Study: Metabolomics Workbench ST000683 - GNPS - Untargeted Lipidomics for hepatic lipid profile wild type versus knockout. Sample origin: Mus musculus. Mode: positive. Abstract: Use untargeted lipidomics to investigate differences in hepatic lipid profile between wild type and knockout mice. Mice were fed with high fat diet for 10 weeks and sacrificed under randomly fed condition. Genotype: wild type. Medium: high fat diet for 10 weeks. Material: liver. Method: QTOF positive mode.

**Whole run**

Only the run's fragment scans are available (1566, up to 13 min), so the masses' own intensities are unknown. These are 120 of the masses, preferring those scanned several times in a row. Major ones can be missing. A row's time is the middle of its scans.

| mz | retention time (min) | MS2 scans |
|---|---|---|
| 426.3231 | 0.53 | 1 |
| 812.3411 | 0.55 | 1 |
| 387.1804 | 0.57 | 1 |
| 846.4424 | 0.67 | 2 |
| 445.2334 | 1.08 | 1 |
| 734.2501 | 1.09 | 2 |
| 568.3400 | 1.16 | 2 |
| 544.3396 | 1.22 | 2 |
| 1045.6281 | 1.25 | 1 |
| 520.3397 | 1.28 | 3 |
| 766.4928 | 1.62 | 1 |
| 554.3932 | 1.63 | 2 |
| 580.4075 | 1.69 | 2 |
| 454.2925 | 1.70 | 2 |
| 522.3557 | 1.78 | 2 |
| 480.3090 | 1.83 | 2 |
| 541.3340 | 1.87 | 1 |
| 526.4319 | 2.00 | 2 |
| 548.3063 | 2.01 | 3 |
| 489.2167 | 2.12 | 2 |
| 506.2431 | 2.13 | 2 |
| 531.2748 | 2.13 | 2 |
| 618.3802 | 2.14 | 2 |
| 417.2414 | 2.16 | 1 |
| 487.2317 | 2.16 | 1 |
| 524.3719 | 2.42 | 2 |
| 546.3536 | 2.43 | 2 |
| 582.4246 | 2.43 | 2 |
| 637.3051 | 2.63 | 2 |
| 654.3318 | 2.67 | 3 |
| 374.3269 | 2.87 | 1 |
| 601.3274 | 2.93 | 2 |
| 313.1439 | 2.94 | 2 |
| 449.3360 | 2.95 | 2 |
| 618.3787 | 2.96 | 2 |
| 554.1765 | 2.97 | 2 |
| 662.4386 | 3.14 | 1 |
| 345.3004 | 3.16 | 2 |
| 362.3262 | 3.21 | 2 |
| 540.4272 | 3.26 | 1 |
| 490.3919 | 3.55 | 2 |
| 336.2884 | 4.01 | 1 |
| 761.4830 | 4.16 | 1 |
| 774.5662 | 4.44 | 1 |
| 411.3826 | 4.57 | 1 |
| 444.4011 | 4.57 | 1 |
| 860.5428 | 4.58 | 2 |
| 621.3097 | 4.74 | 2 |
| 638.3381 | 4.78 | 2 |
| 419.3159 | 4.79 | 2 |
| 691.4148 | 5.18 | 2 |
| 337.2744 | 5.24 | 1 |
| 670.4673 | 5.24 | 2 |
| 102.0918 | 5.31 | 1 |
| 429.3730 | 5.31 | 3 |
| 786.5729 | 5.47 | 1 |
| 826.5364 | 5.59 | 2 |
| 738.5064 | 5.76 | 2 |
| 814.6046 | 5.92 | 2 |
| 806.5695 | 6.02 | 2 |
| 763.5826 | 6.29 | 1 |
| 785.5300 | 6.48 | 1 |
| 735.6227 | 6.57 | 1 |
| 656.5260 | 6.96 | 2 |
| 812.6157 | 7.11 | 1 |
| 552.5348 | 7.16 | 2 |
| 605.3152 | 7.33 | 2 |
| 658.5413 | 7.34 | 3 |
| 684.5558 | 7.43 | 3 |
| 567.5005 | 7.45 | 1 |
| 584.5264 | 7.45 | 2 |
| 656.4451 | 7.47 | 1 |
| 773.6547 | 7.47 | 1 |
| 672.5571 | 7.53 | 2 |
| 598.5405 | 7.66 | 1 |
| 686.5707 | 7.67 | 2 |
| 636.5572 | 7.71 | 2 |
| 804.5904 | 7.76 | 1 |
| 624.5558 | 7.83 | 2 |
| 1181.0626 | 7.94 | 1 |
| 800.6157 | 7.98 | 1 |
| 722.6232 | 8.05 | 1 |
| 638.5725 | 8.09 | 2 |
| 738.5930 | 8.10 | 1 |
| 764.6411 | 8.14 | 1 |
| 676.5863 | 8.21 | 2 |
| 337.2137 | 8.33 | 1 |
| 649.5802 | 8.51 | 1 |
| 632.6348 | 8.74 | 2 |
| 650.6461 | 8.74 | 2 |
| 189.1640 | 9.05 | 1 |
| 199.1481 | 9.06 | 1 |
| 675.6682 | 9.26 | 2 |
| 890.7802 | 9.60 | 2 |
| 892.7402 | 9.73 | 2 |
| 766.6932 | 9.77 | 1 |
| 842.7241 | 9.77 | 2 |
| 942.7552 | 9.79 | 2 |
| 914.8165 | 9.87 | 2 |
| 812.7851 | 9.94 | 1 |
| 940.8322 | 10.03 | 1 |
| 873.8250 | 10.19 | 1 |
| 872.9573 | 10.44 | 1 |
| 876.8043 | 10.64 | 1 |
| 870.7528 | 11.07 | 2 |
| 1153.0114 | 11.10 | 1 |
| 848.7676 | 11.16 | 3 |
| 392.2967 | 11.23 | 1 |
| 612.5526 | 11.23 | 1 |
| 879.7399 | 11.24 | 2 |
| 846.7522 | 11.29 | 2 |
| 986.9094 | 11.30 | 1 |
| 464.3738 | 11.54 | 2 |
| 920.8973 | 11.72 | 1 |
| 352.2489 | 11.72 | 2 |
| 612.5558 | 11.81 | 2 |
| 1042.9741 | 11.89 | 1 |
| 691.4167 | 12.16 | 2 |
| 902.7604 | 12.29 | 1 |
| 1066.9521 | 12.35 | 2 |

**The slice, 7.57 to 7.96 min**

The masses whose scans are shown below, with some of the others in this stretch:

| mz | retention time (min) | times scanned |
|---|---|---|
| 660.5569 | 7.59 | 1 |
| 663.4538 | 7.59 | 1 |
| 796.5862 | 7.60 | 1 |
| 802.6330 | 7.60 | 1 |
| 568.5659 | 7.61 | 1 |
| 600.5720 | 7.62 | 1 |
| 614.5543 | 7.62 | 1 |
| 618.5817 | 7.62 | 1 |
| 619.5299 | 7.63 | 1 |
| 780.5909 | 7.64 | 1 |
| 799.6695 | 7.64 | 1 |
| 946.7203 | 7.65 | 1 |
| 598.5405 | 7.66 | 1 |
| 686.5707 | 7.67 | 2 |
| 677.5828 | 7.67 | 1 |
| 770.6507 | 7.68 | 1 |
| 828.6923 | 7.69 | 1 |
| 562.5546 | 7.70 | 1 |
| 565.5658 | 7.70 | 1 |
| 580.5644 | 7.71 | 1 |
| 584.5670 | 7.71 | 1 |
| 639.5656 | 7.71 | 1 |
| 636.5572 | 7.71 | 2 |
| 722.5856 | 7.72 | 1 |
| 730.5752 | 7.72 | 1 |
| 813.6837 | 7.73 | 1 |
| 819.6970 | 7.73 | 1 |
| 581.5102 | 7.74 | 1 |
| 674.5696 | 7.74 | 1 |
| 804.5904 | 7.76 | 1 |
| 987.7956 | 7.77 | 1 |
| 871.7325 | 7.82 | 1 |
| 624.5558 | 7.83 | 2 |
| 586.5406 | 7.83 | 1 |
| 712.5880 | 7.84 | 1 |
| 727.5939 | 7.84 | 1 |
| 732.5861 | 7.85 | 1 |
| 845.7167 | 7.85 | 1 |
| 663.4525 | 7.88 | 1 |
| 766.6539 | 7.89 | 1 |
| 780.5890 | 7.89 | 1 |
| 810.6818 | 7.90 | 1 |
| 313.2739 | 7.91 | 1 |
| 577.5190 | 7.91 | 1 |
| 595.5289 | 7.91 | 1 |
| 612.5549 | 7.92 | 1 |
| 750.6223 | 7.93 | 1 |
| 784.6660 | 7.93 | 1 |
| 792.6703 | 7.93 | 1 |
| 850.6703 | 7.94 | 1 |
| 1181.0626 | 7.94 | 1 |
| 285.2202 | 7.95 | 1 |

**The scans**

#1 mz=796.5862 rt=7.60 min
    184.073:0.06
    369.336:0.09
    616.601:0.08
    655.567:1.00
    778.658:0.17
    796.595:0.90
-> Formula only (level 4): ion C45H83NO8P+; adduct uncertain.
Peak assignments: m/z 184.073 C5H15NO4P+; m/z 369.336 C23H45O3+; m/z 616.601 C41H78NO2+; m/z 655.567 C43H75O4+

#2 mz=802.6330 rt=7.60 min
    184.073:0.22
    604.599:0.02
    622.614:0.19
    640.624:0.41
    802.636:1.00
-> Fragments are those of a phosphatidylcholine. Mass fits PC 37:1, C45H88NO8P, as [M+H]+. Only the total of carbons and double bonds is known.
Peak assignments: m/z 184.073 C5H15NO4P+; m/z 604.599 C40H78NO2+; m/z 622.614 C40H80NO3+; m/z 640.624 C40H82NO4+; m/z 802.636 precursor

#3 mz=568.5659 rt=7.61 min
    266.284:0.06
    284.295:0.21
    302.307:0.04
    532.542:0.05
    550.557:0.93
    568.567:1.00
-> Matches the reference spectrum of Cer 36:0;O2: C36H73NO3, ion [M+H]+. Only the total of carbons and double bonds is known.
Peak assignments: m/z 266.284 C18H36N+; m/z 284.295 C18H38NO+; m/z 302.307 C18H40NO2+; m/z 550.557 C36H72NO2+ (loss of H2O); m/z 568.567 precursor

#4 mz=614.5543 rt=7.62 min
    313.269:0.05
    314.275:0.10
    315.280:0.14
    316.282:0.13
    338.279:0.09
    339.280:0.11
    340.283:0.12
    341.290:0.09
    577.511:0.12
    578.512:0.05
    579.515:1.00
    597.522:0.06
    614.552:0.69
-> Precursor loses H2O + NH3 to 579.515. Formula candidates: C40H72NO3+ 0.23. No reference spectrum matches.

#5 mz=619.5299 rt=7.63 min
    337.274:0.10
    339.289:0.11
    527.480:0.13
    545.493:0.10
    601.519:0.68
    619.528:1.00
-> Ion formula C39H71O5+; adduct and structure open. Likely class: Glycerolipids.
Peak assignments: m/z 337.274 C21H37O3+; m/z 339.289 C21H39O3+; m/z 527.480 C36H63O2+ (loss of C3H8O3); m/z 545.493 C36H65O3+ (loss of C3H6O2); m/z 601.519 C39H69O4+ (loss of H2O); m/z 619.528 precursor

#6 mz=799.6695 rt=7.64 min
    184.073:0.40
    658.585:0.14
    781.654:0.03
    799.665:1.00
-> Level 3: SM 41:2;O2 | C46H91N2O6P | [M+H]+.
Peak assignments: m/z 184.073 C5H15NO4P+; m/z 781.654 C46H90N2O5P+ (loss of H2O); m/z 799.665 precursor

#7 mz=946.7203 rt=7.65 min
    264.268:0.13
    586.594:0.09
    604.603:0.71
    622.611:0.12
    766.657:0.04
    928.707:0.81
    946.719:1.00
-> Ion C52H100NO13+, likely [M+H]+ of C52H99NO13; structure open. Likely class: Sphingolipids.
Peak assignments: m/z 264.268 C18H34N+; m/z 586.594 C40H76NO+; m/z 604.603 C40H78NO2+; m/z 622.611 C40H80NO3+; m/z 766.657 C46H88NO7+; m/z 928.707 C52H98NO12+ (loss of H2O); m/z 946.719 precursor

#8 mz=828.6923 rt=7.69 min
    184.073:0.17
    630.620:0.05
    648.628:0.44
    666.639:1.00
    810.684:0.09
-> Ion C48H94NO9+, likely [M+H]+ of C48H93NO9; structure open. Likely class: Sphingolipids.
Peak assignments: m/z 630.620 C42H80NO2+; m/z 648.628 C42H82NO3+; m/z 666.639 C42H84NO4+; m/z 810.684 C48H92NO8+ (loss of H2O)

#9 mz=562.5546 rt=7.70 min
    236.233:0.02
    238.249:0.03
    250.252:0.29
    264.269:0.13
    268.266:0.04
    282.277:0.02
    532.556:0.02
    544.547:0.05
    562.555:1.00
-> Ion formula C37H72NO2+; adduct and structure open. Likely class: Sphingolipids. This scan alone may not settle the call.
Peak assignments: m/z 250.252 C17H32N+; m/z 264.269 C18H34N+; m/z 282.277 C18H36NO+; m/z 544.547 C37H70NO+ (loss of H2O); m/z 562.555 precursor

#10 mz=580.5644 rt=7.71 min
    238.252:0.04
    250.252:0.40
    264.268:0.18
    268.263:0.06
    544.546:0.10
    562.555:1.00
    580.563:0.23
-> Tentatively the lipid Cer 37:1;O2 (C37H73NO3, [M+H]+).
Peak assignments: m/z 238.252 C16H32N+; m/z 250.252 C17H32N+; m/z 264.268 C18H34N+; m/z 268.263 C17H34NO+; m/z 544.546 C37H70NO+ (loss of 2 H2O); m/z 562.555 C37H72NO2+ (loss of H2O); m/z 580.563 precursor

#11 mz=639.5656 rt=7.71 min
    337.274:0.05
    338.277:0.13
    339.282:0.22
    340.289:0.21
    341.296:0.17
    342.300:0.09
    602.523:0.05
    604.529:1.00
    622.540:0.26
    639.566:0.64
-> Ion formula C38H75N2O5+; adduct and structure open. Another ion of the same compound would help confirm this.
Peak assignments: m/z 337.274 C21H37O3+; m/z 340.289 C23H36N2+•; m/z 341.296 C23H37N2+; m/z 342.300 C20H40NO3+; m/z 604.529 C38H70NO4+ (loss of H2O + NH3); m/z 622.540 C38H72NO5+ (loss of NH3); m/z 639.566 precursor

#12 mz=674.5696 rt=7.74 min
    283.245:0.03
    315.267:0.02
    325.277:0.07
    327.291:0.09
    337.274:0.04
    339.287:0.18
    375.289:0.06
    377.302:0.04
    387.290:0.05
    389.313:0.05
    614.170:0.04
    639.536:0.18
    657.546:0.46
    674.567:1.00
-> Level 3: DG 39:5 | C42H72O5 | [M+NH4]+. Sum composition; the individual chains are not resolved.
Peak assignments: m/z 315.267 C22H35O+; m/z 325.277 C23H35N+•; m/z 327.291 C20H39O3+; m/z 337.274 C21H37O3+; m/z 339.287 C21H39O3+; m/z 375.289 C24H39O3+; m/z 377.302 C24H41O3+; m/z 387.290 C25H39O3+; m/z 639.536 C42H71O4+ (loss of H2O + NH3); m/z 657.546 C42H73O5+ (loss of NH3); m/z 674.567 precursor

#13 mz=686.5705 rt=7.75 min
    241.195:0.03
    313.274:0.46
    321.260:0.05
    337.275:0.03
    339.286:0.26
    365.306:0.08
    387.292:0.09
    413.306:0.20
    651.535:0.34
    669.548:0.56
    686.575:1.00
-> DG 40:6, C43H72O5, [M+NH4]+; diacylglycerol by its class-specific fragments. Only the total of carbons and double bonds is known.
Peak assignments: m/z 241.195 C18H25+; m/z 313.274 C19H37O3+; m/z 321.260 C24H33+; m/z 337.275 C21H37O3+; m/z 365.306 C23H41O3+; m/z 387.292 C25H39O3+; m/z 413.306 C27H41O3+; m/z 651.535 C43H71O4+ (loss of H2O + NH3); m/z 669.548 C43H73O5+ (loss of NH3); m/z 686.575 precursor

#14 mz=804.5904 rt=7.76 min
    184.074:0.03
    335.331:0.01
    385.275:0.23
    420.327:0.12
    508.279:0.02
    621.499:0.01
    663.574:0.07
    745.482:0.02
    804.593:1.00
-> Ion formula C47H83NO7P+; adduct and structure open. Likely class: Glycerophospholipids.
Peak assignments: m/z 335.331 C23H43O+; m/z 385.275 C25H37O3+; m/z 420.327 C29H42NO+; m/z 508.279 C27H43NO6P+; m/z 663.574 C45H75O3+; m/z 804.593 precursor

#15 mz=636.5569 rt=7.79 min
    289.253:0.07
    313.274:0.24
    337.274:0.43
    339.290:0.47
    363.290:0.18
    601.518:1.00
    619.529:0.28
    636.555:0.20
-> Level 3: DG 36:3 | C39H70O5 | [M+NH4]+.
Peak assignments: m/z 289.253 C20H33O+; m/z 313.274 C19H37O3+; m/z 337.274 C21H37O3+; m/z 339.290 C21H39O3+; m/z 363.290 C23H39O3+; m/z 601.518 C39H69O4+ (loss of H2O + NH3); m/z 619.529 C39H71O5+ (loss of NH3); m/z 636.555 precursor

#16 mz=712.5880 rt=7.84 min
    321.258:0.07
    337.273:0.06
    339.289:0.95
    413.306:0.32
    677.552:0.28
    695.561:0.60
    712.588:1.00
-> Lipid: DG 18:1_24:6 (C45H74O5, [M+NH4]+).
Peak assignments: m/z 321.258 C24H33+; m/z 337.273 C21H37O3+; m/z 339.289 C21H39O3+; m/z 413.306 C27H41O3+; m/z 677.552 C45H73O4+ (loss of H2O + NH3); m/z 695.561 C45H75O5+ (loss of NH3); m/z 712.588 precursor

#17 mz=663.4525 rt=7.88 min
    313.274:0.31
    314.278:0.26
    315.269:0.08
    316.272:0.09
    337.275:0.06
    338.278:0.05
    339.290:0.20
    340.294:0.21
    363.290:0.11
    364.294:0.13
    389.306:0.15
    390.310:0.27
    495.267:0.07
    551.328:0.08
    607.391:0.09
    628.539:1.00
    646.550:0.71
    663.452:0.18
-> Ion C42H64O4P+, likely [M+H]+ of C42H63O4P; structure open.

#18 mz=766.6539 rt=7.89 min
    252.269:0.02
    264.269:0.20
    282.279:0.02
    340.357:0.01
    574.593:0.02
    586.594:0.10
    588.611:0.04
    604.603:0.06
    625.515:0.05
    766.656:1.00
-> Ion C46H88NO7+, likely [M+H-H2O]+ of C46H89NO8; structure open.
Peak assignments: m/z 252.269 C17H34N+; m/z 264.269 C18H34N+; m/z 282.279 C18H36NO+; m/z 340.357 C22H46NO+; m/z 574.593 C39H76NO+; m/z 586.594 C40H76NO+; m/z 588.611 C40H78NO+; m/z 604.603 C40H78NO2+; m/z 766.656 precursor

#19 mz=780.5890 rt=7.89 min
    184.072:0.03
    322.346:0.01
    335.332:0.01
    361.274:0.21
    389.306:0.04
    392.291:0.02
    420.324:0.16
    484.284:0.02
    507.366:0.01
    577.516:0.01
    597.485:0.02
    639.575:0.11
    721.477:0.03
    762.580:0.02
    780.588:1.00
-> Ion formula C45H83NO7P+; adduct and structure open.
Peak assignments: m/z 184.072 C5H15NO4P+; m/z 322.346 C22H44N+; m/z 335.332 C23H43O+; m/z 361.274 C23H37O3+; m/z 389.306 C25H41O3+; m/z 392.291 C20H43NO4P+; m/z 484.284 C25H43NO6P+; m/z 577.516 C37H69O4+; m/z 639.575 C43H75O3+; m/z 762.580 C45H81NO6P+ (loss of H2O); m/z 780.588 precursor

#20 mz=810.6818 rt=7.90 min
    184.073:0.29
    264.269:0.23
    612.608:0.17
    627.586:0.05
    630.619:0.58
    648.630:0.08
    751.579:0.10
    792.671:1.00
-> Tentatively the lipid HexCer 42:2;O2 (C48H91NO8, [M+H]+).
Peak assignments: m/z 264.269 C18H34N+; m/z 612.608 C42H78NO+; m/z 630.619 C42H80NO2+; m/z 648.630 C42H82NO3+; m/z 792.671 C48H90NO7+ (loss of H2O)

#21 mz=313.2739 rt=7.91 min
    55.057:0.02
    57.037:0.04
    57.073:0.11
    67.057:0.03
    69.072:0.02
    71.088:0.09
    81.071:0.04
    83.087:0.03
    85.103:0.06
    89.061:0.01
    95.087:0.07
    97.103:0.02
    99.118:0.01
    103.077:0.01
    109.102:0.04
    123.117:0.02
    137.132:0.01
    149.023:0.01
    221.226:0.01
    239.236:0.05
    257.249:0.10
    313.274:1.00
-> Ion formula C19H37O3+; adduct and structure open. This scan alone may not settle the call.

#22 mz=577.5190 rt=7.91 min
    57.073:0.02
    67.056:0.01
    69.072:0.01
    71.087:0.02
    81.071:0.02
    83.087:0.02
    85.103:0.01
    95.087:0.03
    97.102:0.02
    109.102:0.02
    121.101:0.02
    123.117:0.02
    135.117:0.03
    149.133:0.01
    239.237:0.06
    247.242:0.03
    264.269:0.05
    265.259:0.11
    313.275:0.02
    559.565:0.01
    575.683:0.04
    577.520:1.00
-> Ion formula C37H69O4+; adduct and structure open.

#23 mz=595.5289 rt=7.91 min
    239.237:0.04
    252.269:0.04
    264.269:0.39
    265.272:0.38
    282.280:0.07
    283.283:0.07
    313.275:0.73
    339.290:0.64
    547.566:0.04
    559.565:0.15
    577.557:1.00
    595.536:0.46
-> Ion formula C37H71O5+; adduct and structure open. Some main peaks are unassigned, so the spectrum may be mixed.

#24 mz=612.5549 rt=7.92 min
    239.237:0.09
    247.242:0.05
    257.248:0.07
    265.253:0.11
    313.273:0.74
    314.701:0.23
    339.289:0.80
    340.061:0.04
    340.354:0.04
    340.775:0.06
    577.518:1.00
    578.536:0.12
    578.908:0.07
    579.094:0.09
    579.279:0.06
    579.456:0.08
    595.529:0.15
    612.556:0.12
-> [M+NH4]+ of DG 16:0_18:1, C37H70O5 (rule-based lipid annotation). Chain lengths come from the fragments; sn-positions and double-bond positions are open.
Peak assignments: m/z 239.237 C16H31O+; m/z 247.242 C18H31+; m/z 257.248 C16H33O2+; m/z 265.253 C18H33O+; m/z 313.273 C19H37O3+; m/z 339.289 C21H39O3+; m/z 577.518 C37H69O4+ (loss of H2O + NH3); m/z 595.529 C37H71O5+ (loss of NH3); m/z 612.556 precursor

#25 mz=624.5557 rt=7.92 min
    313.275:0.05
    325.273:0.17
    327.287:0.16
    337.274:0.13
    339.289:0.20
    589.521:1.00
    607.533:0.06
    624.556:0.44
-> Lipid: DG 35:2 (C38H70O5, [M+NH4]+).
Peak assignments: m/z 313.275 C19H37O3+; m/z 325.273 C20H37O3+; m/z 327.287 C20H39O3+; m/z 337.274 C21H37O3+; m/z 339.289 C21H39O3+; m/z 589.521 C38H69O4+ (loss of H2O + NH3); m/z 607.533 C38H71O5+ (loss of NH3); m/z 624.556 precursor

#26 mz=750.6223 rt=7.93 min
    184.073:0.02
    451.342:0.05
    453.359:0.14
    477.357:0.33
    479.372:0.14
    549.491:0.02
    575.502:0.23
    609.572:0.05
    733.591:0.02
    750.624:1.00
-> Tentative composition C45H84NO7+.
Peak assignments: m/z 451.342 C27H47O5+; m/z 453.359 C27H49O5+; m/z 477.357 C29H49O5+; m/z 479.372 C29H51O5+; m/z 549.491 C35H65O4+; m/z 575.502 C37H67O4+; m/z 750.624 precursor

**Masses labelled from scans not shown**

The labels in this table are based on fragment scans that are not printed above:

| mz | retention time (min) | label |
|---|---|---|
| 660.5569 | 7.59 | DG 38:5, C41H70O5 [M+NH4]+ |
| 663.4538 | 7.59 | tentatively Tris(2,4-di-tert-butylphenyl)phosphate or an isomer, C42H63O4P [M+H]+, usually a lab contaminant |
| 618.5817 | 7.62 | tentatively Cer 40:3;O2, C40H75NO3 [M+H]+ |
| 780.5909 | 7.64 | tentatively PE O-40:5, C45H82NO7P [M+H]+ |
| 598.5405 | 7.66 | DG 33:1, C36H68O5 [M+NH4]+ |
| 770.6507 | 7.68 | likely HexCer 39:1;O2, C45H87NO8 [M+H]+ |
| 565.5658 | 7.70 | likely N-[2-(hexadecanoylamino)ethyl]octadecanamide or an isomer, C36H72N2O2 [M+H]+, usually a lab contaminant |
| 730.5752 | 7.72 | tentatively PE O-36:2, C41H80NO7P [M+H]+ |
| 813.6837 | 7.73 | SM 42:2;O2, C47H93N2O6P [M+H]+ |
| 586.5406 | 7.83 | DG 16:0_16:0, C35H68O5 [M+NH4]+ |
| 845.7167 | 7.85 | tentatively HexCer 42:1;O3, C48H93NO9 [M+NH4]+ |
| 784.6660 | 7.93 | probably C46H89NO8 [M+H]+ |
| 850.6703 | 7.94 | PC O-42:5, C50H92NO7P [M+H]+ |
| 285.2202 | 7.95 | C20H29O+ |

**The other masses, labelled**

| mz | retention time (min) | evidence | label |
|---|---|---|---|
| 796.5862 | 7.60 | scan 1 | C45H83NO8P+ |
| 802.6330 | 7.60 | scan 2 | PC 37:1, C45H88NO8P [M+H]+ |
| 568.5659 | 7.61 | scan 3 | putatively Cer 36:0;O2, C36H73NO3 [M+H]+ |
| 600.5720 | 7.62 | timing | probably [M+H-H2O]+ of the molecule that gives 618.5817 (tentatively Cer 40:3;O2) |
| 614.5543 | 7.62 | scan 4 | no label |
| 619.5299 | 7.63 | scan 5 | C39H71O5+ |
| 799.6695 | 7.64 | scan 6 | SM 41:2;O2, C46H91N2O6P [M+H]+ |
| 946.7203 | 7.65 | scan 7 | probably C52H99NO13 [M+H]+ |
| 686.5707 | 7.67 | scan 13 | DG 40:6, C43H72O5 [M+NH4]+ |
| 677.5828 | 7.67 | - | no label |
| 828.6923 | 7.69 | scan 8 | probably C48H93NO9 [M+H]+ |
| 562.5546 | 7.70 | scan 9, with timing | probably [M+H-H2O]+ of the molecule that gives 580.5644 (tentatively Cer 37:1;O2) |
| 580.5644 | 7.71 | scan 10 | tentatively Cer 37:1;O2, C37H73NO3 [M+H]+ |
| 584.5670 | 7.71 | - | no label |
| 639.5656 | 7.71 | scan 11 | probably C38H75N2O5+ |
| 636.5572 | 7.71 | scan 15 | DG 36:3, C39H70O5 [M+NH4]+ |
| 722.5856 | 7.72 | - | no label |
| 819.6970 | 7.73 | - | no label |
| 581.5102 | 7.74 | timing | probably [M+H]+ of the molecule that gives 598.5405 (DG 33:1) |
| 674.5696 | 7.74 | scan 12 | DG 39:5, C42H72O5 [M+NH4]+ |
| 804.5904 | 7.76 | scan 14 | C47H83NO7P+ |
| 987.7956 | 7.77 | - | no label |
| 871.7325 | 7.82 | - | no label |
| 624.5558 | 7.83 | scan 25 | DG 35:2, C38H70O5 [M+NH4]+ |
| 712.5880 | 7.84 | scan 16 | DG 18:1_24:6, C45H74O5 [M+NH4]+ |
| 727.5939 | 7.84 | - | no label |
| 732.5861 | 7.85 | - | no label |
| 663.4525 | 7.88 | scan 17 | probably C42H63O4P [M+H]+ |
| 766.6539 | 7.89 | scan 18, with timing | probably [M+H-H2O]+ of the molecule that gives 784.6660 (C46H89NO8) |
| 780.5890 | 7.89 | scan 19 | C45H83NO7P+ |
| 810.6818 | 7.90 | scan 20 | tentatively HexCer 42:2;O2, C48H91NO8 [M+H]+ |
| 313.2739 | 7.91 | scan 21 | probably C19H37O3+ |
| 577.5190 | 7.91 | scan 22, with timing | probably [M+H-H2O]+ of the molecule that gives 612.5549 (DG 16:0_18:1) |
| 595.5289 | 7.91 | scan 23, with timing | probably [M+H]+ of the molecule that gives 612.5549 (DG 16:0_18:1) |
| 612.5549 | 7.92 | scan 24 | DG 16:0_18:1, C37H70O5 [M+NH4]+ |
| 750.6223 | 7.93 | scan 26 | tentatively C45H84NO7+ |
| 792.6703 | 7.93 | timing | probably [M+H-H2O]+ of the molecule that gives 810.6818 (tentatively HexCer 42:2;O2) |
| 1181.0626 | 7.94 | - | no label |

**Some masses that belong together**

- At 7.62 min, 2 masses probably come from one molecule, tentatively Cer 40:3;O2 (C40H75NO3): 618.5817 [M+H]+ and 600.5720 [M+H-H2O]+.
- At 7.66 min, 2 masses probably come from one molecule, DG 33:1 (C36H68O5): 598.5405 [M+NH4]+ and 581.5102 [M+H]+.
- At 7.71 min, 2 masses probably come from one molecule, tentatively Cer 37:1;O2 (C37H73NO3): 580.5644 [M+H]+ and 562.5546 [M+H-H2O]+.
- At 7.90 min, 2 masses probably come from one molecule, tentatively HexCer 42:2;O2 (C48H91NO8): 810.6818 [M+H]+ and 792.6703 [M+H-H2O]+.
- At 7.92 min, 3 masses probably come from one molecule, DG 16:0_18:1 (C37H70O5): 612.5549 [M+NH4]+, 595.5289 [M+H]+ and 577.5190 [M+H-H2O]+.
- At 7.93 min, 2 masses probably come from one molecule, C46H89NO8: 784.6660 [M+H]+ and 766.6539 [M+H-H2O]+.